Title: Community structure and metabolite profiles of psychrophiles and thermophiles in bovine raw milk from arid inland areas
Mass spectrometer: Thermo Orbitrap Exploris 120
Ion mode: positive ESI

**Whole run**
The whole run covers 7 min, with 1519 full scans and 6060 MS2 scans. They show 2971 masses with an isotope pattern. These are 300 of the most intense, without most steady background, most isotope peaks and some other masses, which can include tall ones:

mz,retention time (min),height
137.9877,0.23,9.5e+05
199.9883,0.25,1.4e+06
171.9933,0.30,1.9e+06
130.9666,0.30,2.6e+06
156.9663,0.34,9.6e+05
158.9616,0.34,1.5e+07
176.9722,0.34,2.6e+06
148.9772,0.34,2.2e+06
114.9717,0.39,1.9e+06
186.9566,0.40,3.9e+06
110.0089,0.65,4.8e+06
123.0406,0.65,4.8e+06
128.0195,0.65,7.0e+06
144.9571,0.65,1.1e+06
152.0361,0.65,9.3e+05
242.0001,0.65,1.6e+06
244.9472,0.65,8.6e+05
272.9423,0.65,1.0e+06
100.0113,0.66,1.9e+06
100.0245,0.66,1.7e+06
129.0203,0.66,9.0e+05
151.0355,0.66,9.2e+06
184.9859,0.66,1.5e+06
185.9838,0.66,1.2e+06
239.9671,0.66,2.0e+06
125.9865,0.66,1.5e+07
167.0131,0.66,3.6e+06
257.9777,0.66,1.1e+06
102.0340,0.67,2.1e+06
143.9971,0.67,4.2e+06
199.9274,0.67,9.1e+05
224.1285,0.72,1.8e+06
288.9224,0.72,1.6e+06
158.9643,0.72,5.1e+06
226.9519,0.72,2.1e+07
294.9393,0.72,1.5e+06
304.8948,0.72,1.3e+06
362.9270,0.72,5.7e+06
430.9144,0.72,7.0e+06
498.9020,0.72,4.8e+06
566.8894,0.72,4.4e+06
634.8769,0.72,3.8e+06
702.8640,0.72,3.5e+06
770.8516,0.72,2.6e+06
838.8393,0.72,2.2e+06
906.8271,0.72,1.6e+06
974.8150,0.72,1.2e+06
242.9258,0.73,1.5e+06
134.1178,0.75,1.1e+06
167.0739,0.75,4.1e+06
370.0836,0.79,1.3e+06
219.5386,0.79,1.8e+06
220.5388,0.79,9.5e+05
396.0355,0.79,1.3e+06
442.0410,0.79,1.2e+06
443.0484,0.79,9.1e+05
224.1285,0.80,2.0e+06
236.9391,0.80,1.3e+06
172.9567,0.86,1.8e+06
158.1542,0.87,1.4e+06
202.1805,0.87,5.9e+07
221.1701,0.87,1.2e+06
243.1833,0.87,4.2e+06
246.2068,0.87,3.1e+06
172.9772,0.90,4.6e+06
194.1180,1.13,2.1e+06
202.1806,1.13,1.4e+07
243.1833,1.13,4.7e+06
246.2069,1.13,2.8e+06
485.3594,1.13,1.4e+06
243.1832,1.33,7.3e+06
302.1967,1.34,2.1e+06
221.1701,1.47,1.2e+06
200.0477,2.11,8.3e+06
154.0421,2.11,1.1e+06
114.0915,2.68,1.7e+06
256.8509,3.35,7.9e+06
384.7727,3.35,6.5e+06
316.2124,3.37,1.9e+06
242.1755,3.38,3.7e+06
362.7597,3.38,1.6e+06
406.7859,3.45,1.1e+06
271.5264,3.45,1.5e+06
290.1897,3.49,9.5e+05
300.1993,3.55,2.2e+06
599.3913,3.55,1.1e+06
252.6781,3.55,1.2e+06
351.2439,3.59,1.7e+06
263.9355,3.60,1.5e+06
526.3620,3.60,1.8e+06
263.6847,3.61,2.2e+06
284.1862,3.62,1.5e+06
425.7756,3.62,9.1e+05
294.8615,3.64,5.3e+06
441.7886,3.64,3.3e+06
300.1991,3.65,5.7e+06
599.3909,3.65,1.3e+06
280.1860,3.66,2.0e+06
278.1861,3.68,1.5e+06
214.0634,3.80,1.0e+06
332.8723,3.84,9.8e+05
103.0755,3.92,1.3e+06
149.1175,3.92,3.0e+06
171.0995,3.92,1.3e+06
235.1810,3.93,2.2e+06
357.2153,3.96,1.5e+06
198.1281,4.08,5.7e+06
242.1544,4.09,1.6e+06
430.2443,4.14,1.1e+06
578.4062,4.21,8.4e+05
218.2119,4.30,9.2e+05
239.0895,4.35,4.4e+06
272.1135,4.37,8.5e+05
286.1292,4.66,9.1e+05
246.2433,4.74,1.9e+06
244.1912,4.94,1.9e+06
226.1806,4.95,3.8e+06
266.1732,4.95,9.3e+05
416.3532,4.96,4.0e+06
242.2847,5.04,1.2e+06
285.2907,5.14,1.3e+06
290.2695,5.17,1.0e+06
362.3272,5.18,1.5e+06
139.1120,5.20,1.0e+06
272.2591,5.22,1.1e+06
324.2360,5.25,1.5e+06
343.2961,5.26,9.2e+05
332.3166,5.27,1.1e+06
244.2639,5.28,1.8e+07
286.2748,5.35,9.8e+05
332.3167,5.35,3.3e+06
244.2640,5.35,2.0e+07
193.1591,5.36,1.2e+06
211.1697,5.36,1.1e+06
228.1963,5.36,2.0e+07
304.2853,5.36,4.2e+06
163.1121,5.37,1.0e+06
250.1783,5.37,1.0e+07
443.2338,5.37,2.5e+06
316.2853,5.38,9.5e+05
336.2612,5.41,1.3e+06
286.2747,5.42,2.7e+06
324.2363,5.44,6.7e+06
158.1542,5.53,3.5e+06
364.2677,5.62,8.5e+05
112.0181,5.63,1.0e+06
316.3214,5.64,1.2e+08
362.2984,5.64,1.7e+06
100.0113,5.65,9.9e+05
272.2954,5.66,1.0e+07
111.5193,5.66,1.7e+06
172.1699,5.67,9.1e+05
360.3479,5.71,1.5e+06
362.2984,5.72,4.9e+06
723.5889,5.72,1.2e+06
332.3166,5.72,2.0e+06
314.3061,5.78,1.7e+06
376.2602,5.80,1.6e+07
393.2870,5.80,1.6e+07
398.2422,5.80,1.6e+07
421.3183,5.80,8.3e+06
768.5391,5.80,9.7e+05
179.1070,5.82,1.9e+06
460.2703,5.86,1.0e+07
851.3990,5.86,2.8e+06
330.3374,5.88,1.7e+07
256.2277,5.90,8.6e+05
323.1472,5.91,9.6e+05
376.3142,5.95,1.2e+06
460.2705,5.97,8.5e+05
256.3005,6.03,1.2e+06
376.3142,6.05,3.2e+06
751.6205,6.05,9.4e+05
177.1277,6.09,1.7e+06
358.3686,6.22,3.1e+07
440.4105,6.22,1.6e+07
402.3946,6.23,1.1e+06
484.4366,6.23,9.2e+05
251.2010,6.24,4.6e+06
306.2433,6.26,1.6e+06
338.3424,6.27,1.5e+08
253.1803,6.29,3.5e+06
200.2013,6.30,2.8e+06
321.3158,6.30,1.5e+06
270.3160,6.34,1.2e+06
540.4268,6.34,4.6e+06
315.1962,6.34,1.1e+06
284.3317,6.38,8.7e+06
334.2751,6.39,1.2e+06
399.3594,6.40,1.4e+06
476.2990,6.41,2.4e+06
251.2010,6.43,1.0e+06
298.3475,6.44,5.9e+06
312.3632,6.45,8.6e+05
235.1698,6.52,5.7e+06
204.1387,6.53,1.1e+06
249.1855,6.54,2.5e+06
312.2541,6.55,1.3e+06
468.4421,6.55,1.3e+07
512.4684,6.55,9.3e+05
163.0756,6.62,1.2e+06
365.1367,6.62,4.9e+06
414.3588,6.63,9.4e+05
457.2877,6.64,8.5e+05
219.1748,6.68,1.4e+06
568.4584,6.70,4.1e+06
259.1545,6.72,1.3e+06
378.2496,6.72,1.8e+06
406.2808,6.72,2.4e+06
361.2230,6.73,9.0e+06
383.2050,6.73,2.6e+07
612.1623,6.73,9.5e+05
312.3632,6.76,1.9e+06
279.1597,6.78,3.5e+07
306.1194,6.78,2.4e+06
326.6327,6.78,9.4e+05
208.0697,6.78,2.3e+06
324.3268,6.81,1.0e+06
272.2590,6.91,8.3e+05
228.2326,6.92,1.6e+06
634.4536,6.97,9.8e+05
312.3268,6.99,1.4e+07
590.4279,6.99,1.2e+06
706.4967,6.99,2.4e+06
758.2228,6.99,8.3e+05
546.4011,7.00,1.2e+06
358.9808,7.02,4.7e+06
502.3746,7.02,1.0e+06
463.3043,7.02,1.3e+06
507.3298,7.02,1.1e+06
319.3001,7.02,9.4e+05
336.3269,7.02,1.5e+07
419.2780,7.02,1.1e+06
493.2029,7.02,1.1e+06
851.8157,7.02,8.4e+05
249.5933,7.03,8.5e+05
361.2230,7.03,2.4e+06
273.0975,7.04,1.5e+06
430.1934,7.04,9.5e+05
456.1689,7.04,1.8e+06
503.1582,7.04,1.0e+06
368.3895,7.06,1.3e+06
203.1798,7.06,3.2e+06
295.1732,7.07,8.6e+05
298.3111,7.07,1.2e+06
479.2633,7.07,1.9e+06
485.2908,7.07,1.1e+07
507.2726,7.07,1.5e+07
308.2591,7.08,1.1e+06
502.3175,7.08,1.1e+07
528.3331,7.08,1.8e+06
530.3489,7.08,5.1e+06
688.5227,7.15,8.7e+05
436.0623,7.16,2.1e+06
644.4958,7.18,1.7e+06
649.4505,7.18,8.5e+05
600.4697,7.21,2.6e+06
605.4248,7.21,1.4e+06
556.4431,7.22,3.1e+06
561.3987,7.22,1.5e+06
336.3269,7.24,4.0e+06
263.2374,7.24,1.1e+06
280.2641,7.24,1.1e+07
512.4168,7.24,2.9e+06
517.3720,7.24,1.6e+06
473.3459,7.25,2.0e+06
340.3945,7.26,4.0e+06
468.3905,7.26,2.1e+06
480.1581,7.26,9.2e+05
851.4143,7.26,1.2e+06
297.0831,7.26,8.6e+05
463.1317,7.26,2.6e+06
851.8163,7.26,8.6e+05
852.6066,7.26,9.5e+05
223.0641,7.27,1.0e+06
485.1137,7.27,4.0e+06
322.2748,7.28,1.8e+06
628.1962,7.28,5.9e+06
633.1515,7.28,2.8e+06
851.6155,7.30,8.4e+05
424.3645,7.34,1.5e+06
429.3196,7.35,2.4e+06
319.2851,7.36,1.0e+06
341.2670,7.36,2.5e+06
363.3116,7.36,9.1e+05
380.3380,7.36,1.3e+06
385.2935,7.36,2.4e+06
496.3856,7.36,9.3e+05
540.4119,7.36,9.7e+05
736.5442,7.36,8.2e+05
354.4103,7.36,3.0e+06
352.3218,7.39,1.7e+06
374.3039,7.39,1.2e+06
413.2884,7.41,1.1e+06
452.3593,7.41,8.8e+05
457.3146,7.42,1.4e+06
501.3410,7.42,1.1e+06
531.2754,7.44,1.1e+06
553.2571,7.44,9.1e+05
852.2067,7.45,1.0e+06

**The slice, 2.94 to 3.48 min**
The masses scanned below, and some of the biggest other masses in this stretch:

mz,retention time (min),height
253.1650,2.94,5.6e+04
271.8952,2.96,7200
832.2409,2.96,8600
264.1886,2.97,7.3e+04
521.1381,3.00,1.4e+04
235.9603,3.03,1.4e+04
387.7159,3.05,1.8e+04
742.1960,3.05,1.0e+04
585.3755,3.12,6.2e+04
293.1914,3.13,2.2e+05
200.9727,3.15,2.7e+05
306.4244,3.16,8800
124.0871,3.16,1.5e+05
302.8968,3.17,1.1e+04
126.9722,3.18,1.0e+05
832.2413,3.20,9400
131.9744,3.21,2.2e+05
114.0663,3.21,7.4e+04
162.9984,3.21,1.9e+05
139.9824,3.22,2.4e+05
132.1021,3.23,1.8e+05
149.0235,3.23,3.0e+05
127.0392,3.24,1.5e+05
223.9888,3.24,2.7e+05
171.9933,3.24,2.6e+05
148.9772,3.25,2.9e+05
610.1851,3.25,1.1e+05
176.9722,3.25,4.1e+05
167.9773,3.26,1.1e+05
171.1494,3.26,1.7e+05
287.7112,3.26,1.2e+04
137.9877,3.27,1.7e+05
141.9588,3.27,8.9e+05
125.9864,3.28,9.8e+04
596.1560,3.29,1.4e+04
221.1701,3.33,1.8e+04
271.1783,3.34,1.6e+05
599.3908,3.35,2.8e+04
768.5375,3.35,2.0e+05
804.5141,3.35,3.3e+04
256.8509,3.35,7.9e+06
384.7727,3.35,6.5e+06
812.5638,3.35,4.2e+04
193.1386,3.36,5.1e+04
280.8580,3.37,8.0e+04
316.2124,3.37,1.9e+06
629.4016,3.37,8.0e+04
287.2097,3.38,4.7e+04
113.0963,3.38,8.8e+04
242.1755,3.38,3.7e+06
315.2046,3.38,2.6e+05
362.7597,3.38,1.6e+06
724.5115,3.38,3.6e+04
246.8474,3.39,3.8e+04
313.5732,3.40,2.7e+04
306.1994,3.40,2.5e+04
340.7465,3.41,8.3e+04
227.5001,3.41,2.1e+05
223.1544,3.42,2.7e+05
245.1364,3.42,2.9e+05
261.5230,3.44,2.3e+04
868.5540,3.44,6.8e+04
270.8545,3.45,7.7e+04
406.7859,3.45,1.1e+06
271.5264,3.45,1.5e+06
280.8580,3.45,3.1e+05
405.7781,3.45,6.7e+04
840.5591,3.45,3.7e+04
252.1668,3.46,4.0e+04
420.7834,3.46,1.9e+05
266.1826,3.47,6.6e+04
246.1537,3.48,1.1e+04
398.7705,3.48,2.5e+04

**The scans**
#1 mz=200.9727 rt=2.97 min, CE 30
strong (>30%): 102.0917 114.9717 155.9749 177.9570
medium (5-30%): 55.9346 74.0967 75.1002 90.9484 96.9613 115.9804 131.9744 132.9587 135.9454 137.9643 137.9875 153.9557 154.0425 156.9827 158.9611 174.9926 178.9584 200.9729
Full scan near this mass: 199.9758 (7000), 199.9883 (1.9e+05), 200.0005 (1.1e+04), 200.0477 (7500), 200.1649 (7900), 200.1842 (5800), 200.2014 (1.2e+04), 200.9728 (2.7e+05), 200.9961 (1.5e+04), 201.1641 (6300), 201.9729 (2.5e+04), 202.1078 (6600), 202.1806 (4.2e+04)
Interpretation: Likely inorganic or metal-containing ion. (p = 0.80)

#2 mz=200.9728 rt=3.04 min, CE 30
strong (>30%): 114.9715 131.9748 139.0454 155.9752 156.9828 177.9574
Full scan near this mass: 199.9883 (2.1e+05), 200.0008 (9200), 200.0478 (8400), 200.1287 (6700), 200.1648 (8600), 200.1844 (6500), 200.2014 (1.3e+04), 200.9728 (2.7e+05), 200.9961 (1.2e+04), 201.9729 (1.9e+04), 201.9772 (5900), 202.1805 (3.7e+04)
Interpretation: Likely inorganic or metal-containing ion. (p = 0.80)

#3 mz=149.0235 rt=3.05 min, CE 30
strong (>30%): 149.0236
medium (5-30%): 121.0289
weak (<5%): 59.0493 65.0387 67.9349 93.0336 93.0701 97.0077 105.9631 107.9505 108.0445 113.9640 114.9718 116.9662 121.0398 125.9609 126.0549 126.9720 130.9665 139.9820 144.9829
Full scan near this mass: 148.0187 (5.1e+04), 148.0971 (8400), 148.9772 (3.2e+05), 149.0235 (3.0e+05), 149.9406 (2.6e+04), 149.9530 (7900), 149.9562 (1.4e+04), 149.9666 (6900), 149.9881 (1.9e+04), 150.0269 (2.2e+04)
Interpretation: Ion formula C8H5O3+; adduct and structure open. Possibly formed in the source. The spectrum may be mixed.

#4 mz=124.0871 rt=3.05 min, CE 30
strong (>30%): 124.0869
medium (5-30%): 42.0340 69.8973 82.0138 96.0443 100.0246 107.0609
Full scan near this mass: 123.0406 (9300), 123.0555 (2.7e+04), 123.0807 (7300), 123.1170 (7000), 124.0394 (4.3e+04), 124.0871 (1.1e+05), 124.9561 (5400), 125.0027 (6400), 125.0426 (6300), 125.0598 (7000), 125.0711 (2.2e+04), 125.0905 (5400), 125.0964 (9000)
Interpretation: Ion formula probably C6H10N3+. (p = 0.68).
Assigned peaks:
42.0340: C2H4N+
107.0609: C6H7N2+
124.0869: precursor

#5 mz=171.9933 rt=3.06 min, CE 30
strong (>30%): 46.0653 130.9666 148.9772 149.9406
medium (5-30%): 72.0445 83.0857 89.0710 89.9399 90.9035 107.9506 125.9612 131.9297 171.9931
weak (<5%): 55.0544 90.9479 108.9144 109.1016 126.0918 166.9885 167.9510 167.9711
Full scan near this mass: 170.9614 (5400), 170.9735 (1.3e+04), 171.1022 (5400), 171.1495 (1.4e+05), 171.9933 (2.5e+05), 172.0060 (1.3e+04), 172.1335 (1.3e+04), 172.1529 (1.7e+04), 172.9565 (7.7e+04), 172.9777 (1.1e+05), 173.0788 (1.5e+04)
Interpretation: Likely inorganic or metal-containing ion. (p = 0.80)

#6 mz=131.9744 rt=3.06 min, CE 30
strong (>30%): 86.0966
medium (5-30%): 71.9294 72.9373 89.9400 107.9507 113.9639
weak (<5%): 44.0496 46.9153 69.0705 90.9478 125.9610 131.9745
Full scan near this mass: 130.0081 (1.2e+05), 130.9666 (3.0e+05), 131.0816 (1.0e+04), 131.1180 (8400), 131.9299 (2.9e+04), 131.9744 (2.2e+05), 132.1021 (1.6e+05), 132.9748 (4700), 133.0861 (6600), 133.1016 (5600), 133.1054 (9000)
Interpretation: Reads as iron adduct ion (FeC2H6NO2+). This scan alone may not settle the call. (p = 0.95)

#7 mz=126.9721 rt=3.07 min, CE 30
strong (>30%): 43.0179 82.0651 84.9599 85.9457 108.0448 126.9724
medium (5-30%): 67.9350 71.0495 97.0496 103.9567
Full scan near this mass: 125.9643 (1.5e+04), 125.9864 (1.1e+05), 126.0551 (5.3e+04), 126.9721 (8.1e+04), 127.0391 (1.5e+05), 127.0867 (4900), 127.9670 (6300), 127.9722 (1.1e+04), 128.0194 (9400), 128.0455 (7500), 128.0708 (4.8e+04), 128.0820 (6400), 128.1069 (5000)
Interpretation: Likely inorganic or metal-containing ion. (p = 0.80) The spectrum may be mixed.

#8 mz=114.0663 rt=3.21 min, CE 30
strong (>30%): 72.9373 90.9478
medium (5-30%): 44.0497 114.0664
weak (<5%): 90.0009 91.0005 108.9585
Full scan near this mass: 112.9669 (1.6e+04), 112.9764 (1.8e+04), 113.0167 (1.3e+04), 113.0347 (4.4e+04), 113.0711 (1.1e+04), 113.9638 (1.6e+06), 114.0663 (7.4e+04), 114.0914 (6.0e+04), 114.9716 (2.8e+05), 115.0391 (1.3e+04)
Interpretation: Ion formula probably C4H8N3O+. Much of the strong signal is not assigned to this ion. The spectrum may be mixed.

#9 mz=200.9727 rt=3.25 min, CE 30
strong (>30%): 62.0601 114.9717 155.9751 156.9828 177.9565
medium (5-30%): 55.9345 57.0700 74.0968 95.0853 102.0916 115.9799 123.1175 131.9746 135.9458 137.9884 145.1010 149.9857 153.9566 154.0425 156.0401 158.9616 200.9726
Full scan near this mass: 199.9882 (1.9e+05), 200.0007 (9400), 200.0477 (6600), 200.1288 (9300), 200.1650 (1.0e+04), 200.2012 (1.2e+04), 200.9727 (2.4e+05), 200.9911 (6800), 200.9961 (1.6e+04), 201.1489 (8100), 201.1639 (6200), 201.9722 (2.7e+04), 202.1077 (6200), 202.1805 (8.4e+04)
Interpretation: Likely inorganic or metal-containing ion. (p = 0.80)

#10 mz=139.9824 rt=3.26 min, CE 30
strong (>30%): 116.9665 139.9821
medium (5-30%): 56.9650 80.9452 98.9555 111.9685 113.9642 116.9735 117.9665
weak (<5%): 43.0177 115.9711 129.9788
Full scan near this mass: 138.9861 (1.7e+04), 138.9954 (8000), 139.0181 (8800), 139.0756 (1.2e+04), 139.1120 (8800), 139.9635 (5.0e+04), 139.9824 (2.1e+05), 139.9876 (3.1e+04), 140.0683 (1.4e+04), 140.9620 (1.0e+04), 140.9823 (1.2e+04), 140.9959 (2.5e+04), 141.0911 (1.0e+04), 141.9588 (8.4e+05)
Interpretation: Likely inorganic or metal-containing ion. (p = 0.80)

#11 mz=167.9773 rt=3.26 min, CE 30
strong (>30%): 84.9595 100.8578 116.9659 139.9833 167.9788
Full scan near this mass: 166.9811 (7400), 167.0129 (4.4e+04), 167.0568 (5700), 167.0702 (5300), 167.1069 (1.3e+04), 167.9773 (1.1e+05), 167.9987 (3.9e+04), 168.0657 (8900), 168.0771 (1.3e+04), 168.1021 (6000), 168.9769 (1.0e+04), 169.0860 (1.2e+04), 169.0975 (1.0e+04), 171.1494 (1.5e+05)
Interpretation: Likely inorganic or metal-containing ion. (p = 0.80)

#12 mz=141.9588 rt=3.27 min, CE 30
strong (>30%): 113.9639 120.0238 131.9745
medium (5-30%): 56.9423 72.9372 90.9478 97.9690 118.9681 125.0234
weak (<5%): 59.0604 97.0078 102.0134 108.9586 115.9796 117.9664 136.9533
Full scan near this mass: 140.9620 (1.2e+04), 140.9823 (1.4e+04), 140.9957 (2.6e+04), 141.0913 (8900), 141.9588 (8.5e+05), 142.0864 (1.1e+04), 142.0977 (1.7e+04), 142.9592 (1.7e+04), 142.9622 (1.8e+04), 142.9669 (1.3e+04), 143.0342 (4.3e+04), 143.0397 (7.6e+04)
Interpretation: Likely inorganic or metal-containing ion. (p = 0.80)

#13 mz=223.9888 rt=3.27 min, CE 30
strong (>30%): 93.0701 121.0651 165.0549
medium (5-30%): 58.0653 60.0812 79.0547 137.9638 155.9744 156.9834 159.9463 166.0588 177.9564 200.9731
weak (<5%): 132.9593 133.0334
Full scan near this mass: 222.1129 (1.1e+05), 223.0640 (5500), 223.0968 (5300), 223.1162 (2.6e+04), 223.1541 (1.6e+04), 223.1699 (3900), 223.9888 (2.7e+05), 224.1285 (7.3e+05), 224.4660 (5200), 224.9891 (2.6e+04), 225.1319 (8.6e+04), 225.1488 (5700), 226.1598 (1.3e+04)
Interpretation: No formula scored well. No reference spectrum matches. The spectrum may be mixed.

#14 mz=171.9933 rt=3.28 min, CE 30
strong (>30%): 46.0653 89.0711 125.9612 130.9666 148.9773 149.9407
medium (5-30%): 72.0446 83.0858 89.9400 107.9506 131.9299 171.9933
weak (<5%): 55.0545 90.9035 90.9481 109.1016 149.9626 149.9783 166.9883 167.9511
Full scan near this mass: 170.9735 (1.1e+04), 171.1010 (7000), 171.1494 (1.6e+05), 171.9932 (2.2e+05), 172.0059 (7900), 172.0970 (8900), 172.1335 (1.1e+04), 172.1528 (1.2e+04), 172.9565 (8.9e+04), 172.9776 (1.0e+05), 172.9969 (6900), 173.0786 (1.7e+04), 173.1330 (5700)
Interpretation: Likely inorganic or metal-containing ion. (p = 0.80)

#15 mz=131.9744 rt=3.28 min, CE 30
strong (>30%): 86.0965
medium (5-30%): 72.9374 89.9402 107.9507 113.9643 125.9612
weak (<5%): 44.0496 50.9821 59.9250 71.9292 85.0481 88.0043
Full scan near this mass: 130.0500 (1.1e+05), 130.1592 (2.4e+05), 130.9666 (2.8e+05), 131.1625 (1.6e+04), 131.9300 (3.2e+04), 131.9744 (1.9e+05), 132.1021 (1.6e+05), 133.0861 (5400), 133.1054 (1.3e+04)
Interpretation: Reads as iron adduct ion (FeC2H6NO2+). This scan alone may not settle the call. (p = 0.95) The spectrum may be mixed.

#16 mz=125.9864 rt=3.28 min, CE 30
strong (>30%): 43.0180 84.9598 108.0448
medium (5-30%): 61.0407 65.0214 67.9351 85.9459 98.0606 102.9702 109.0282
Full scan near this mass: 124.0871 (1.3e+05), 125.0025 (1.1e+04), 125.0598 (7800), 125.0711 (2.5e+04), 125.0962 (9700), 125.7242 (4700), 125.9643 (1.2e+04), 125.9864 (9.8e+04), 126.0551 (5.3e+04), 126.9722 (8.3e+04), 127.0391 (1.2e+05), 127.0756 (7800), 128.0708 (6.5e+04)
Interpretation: Likely inorganic or metal-containing ion. (p = 0.80)

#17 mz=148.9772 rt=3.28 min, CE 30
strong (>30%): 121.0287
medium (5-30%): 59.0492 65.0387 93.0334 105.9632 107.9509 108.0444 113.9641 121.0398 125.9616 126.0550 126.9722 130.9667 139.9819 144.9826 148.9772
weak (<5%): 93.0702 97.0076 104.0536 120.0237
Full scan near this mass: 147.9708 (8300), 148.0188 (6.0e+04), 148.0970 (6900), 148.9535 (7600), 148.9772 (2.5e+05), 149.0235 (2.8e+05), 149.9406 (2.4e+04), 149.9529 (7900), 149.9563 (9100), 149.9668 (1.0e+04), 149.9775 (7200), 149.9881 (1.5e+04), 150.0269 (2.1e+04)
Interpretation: Reads as iron adduct ion (FeC3H6N2Na+). This scan alone may not settle the call. (p = 0.94) The spectrum may be mixed.

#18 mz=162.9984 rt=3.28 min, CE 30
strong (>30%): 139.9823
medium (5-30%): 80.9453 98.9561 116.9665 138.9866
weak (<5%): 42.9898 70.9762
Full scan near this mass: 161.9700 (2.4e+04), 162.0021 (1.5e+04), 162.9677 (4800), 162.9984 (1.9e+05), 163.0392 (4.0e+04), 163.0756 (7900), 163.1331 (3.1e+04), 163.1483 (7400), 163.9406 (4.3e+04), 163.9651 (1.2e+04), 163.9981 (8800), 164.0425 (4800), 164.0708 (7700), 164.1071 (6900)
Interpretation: Likely inorganic or metal-containing ion. (p = 0.80)

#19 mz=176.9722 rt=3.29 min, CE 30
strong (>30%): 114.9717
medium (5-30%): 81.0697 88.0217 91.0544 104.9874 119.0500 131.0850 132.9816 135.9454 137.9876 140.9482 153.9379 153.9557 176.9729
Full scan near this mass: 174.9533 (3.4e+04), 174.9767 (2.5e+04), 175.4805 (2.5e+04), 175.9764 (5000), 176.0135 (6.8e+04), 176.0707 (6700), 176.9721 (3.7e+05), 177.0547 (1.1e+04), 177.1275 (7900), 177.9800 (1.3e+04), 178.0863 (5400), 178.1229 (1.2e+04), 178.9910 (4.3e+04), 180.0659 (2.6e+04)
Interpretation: Likely inorganic or metal-containing ion. (p = 0.80)

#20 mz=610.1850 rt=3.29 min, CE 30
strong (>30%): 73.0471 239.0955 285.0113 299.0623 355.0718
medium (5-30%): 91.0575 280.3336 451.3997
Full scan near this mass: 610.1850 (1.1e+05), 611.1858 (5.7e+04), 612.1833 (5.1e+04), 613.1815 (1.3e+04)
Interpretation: Likely siloxane background ion. (p = 0.95)

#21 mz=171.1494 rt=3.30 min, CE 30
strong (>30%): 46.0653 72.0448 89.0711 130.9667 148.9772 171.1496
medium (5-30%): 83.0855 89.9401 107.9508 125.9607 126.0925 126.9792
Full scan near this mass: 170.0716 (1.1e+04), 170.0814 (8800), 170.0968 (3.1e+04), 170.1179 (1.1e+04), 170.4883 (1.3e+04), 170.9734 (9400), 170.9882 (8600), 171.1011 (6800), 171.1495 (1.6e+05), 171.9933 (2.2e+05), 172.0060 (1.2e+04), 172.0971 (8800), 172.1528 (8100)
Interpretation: Ion formula probably C9H19N2O+.

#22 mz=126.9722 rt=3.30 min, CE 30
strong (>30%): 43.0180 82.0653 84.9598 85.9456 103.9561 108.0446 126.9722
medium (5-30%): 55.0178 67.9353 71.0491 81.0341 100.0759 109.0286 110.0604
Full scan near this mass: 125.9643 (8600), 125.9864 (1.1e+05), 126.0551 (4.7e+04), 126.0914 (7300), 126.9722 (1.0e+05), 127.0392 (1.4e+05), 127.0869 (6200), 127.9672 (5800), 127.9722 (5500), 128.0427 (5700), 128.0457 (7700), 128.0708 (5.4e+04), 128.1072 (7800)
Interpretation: Likely inorganic or metal-containing ion. (p = 0.80) The spectrum may be mixed.

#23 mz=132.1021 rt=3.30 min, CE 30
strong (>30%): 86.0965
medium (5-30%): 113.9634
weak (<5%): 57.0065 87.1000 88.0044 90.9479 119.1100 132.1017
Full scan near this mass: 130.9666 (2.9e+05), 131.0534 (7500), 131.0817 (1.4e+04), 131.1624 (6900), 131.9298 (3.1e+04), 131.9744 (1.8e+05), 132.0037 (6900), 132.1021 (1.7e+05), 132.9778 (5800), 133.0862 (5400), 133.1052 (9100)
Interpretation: [M+H]+ of C6H13NO2; a weak lead is Leucine, CC(C)CC(N)C(=O)O or something close to it. (p = 0.57) Likely class: Carboxylic acids and derivatives. This scan alone may not settle the call. The spectrum may be mixed.
Assigned peaks:
86.0965: C5H12N+
132.1017: precursor

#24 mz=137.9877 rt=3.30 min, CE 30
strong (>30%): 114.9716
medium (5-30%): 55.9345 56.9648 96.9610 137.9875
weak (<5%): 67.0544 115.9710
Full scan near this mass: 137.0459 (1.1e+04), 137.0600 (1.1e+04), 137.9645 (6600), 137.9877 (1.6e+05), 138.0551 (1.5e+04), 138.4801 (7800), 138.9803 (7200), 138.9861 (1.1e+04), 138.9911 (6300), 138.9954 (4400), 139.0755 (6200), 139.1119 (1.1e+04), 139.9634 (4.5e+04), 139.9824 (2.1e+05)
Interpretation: Likely inorganic or metal-containing ion. (p = 0.80)

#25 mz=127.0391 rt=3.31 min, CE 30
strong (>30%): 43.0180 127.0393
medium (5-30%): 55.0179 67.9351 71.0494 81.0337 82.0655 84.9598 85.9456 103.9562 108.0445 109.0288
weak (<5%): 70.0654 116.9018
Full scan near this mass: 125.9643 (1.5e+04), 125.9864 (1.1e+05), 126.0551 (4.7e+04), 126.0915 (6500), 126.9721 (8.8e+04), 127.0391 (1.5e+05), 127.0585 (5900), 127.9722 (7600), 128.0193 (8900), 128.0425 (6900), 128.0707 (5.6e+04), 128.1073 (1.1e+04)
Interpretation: Mass differences fit H2O to 109.0288, CH2O2 to 81.0337. Small ions: 109.0288 C6H5O2+, 81.0337 C5H5O+, 71.0494 C4H7O+, 55.0179 C3H3O+, 43.0180 C2H3O+. No formula scored well. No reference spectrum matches.

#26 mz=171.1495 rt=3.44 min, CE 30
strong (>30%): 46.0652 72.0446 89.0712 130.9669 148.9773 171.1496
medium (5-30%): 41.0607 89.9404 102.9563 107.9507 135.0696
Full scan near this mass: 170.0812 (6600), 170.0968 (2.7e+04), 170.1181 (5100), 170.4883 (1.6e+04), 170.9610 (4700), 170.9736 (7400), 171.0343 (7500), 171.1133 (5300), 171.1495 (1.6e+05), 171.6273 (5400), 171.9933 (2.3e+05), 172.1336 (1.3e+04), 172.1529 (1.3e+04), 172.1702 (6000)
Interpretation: Ion formula probably C9H19N2O+. Much of the strong signal is not assigned to this ion.

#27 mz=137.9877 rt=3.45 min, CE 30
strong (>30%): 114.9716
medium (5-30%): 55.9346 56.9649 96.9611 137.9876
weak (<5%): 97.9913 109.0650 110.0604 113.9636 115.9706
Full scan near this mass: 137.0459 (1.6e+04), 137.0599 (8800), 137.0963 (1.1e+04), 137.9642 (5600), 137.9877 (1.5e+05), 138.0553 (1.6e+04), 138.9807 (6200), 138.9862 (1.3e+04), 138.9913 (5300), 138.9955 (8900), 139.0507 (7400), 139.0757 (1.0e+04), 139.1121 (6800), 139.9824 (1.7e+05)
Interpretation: Likely inorganic or metal-containing ion. (p = 0.80)

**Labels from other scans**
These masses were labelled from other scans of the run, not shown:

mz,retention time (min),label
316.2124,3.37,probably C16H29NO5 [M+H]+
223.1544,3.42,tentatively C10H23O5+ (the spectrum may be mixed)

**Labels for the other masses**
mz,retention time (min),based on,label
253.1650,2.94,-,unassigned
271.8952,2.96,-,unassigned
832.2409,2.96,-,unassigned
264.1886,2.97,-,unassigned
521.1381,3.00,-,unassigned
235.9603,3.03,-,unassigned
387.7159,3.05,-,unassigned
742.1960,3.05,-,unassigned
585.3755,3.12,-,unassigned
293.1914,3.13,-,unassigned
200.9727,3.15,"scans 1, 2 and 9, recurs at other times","probably an inorganic or metal-containing ion (perhaps background, or a peak's tail)"
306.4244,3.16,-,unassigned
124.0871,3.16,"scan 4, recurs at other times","tentatively C6H10N3+ (perhaps background, or a peak's tail)"
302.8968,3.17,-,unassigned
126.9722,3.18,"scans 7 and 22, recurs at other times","probably an inorganic or metal-containing ion (perhaps background, or a peak's tail)"
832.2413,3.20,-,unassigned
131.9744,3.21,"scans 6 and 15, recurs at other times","probably an iron adduct ion (perhaps background, or a peak's tail)"
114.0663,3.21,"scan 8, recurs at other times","tentatively C4H8N3O+ (the spectrum may be mixed) (perhaps background, or a peak's tail)"
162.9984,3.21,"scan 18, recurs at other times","probably an inorganic or metal-containing ion (perhaps background, or a peak's tail)"
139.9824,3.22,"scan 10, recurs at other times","probably an inorganic or metal-containing ion (perhaps background, or a peak's tail)"
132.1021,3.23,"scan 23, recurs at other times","tentatively Leucine or an isomer, C6H13NO2 [M+H]+ (the spectrum may be mixed) (perhaps background, or a peak's tail)"
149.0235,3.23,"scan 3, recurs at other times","probably C8H5O3+ (the spectrum may be mixed) (perhaps background, or a peak's tail)"
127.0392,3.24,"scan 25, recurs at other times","unassigned (perhaps background, or a peak's tail)"
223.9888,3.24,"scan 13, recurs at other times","unassigned (perhaps background, or a peak's tail)"
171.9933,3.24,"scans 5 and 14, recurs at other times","probably an inorganic or metal-containing ion (perhaps background, or a peak's tail)"
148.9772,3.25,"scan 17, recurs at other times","probably an iron adduct ion (perhaps background, or a peak's tail)"
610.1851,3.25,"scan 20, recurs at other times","probably a siloxane background ion (perhaps background, or a peak's tail)"
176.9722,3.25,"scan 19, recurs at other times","probably an inorganic or metal-containing ion (perhaps background, or a peak's tail)"
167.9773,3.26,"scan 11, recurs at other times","probably an inorganic or metal-containing ion (perhaps background, or a peak's tail)"
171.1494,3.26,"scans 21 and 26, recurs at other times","tentatively C9H19N2O+ (perhaps background, or a peak's tail)"
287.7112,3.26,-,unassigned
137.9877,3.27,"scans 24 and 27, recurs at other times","probably an inorganic or metal-containing ion (perhaps background, or a peak's tail)"
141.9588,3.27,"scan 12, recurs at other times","probably an inorganic or metal-containing ion (perhaps background, or a peak's tail)"
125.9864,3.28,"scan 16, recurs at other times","probably an inorganic or metal-containing ion (perhaps background, or a peak's tail)"
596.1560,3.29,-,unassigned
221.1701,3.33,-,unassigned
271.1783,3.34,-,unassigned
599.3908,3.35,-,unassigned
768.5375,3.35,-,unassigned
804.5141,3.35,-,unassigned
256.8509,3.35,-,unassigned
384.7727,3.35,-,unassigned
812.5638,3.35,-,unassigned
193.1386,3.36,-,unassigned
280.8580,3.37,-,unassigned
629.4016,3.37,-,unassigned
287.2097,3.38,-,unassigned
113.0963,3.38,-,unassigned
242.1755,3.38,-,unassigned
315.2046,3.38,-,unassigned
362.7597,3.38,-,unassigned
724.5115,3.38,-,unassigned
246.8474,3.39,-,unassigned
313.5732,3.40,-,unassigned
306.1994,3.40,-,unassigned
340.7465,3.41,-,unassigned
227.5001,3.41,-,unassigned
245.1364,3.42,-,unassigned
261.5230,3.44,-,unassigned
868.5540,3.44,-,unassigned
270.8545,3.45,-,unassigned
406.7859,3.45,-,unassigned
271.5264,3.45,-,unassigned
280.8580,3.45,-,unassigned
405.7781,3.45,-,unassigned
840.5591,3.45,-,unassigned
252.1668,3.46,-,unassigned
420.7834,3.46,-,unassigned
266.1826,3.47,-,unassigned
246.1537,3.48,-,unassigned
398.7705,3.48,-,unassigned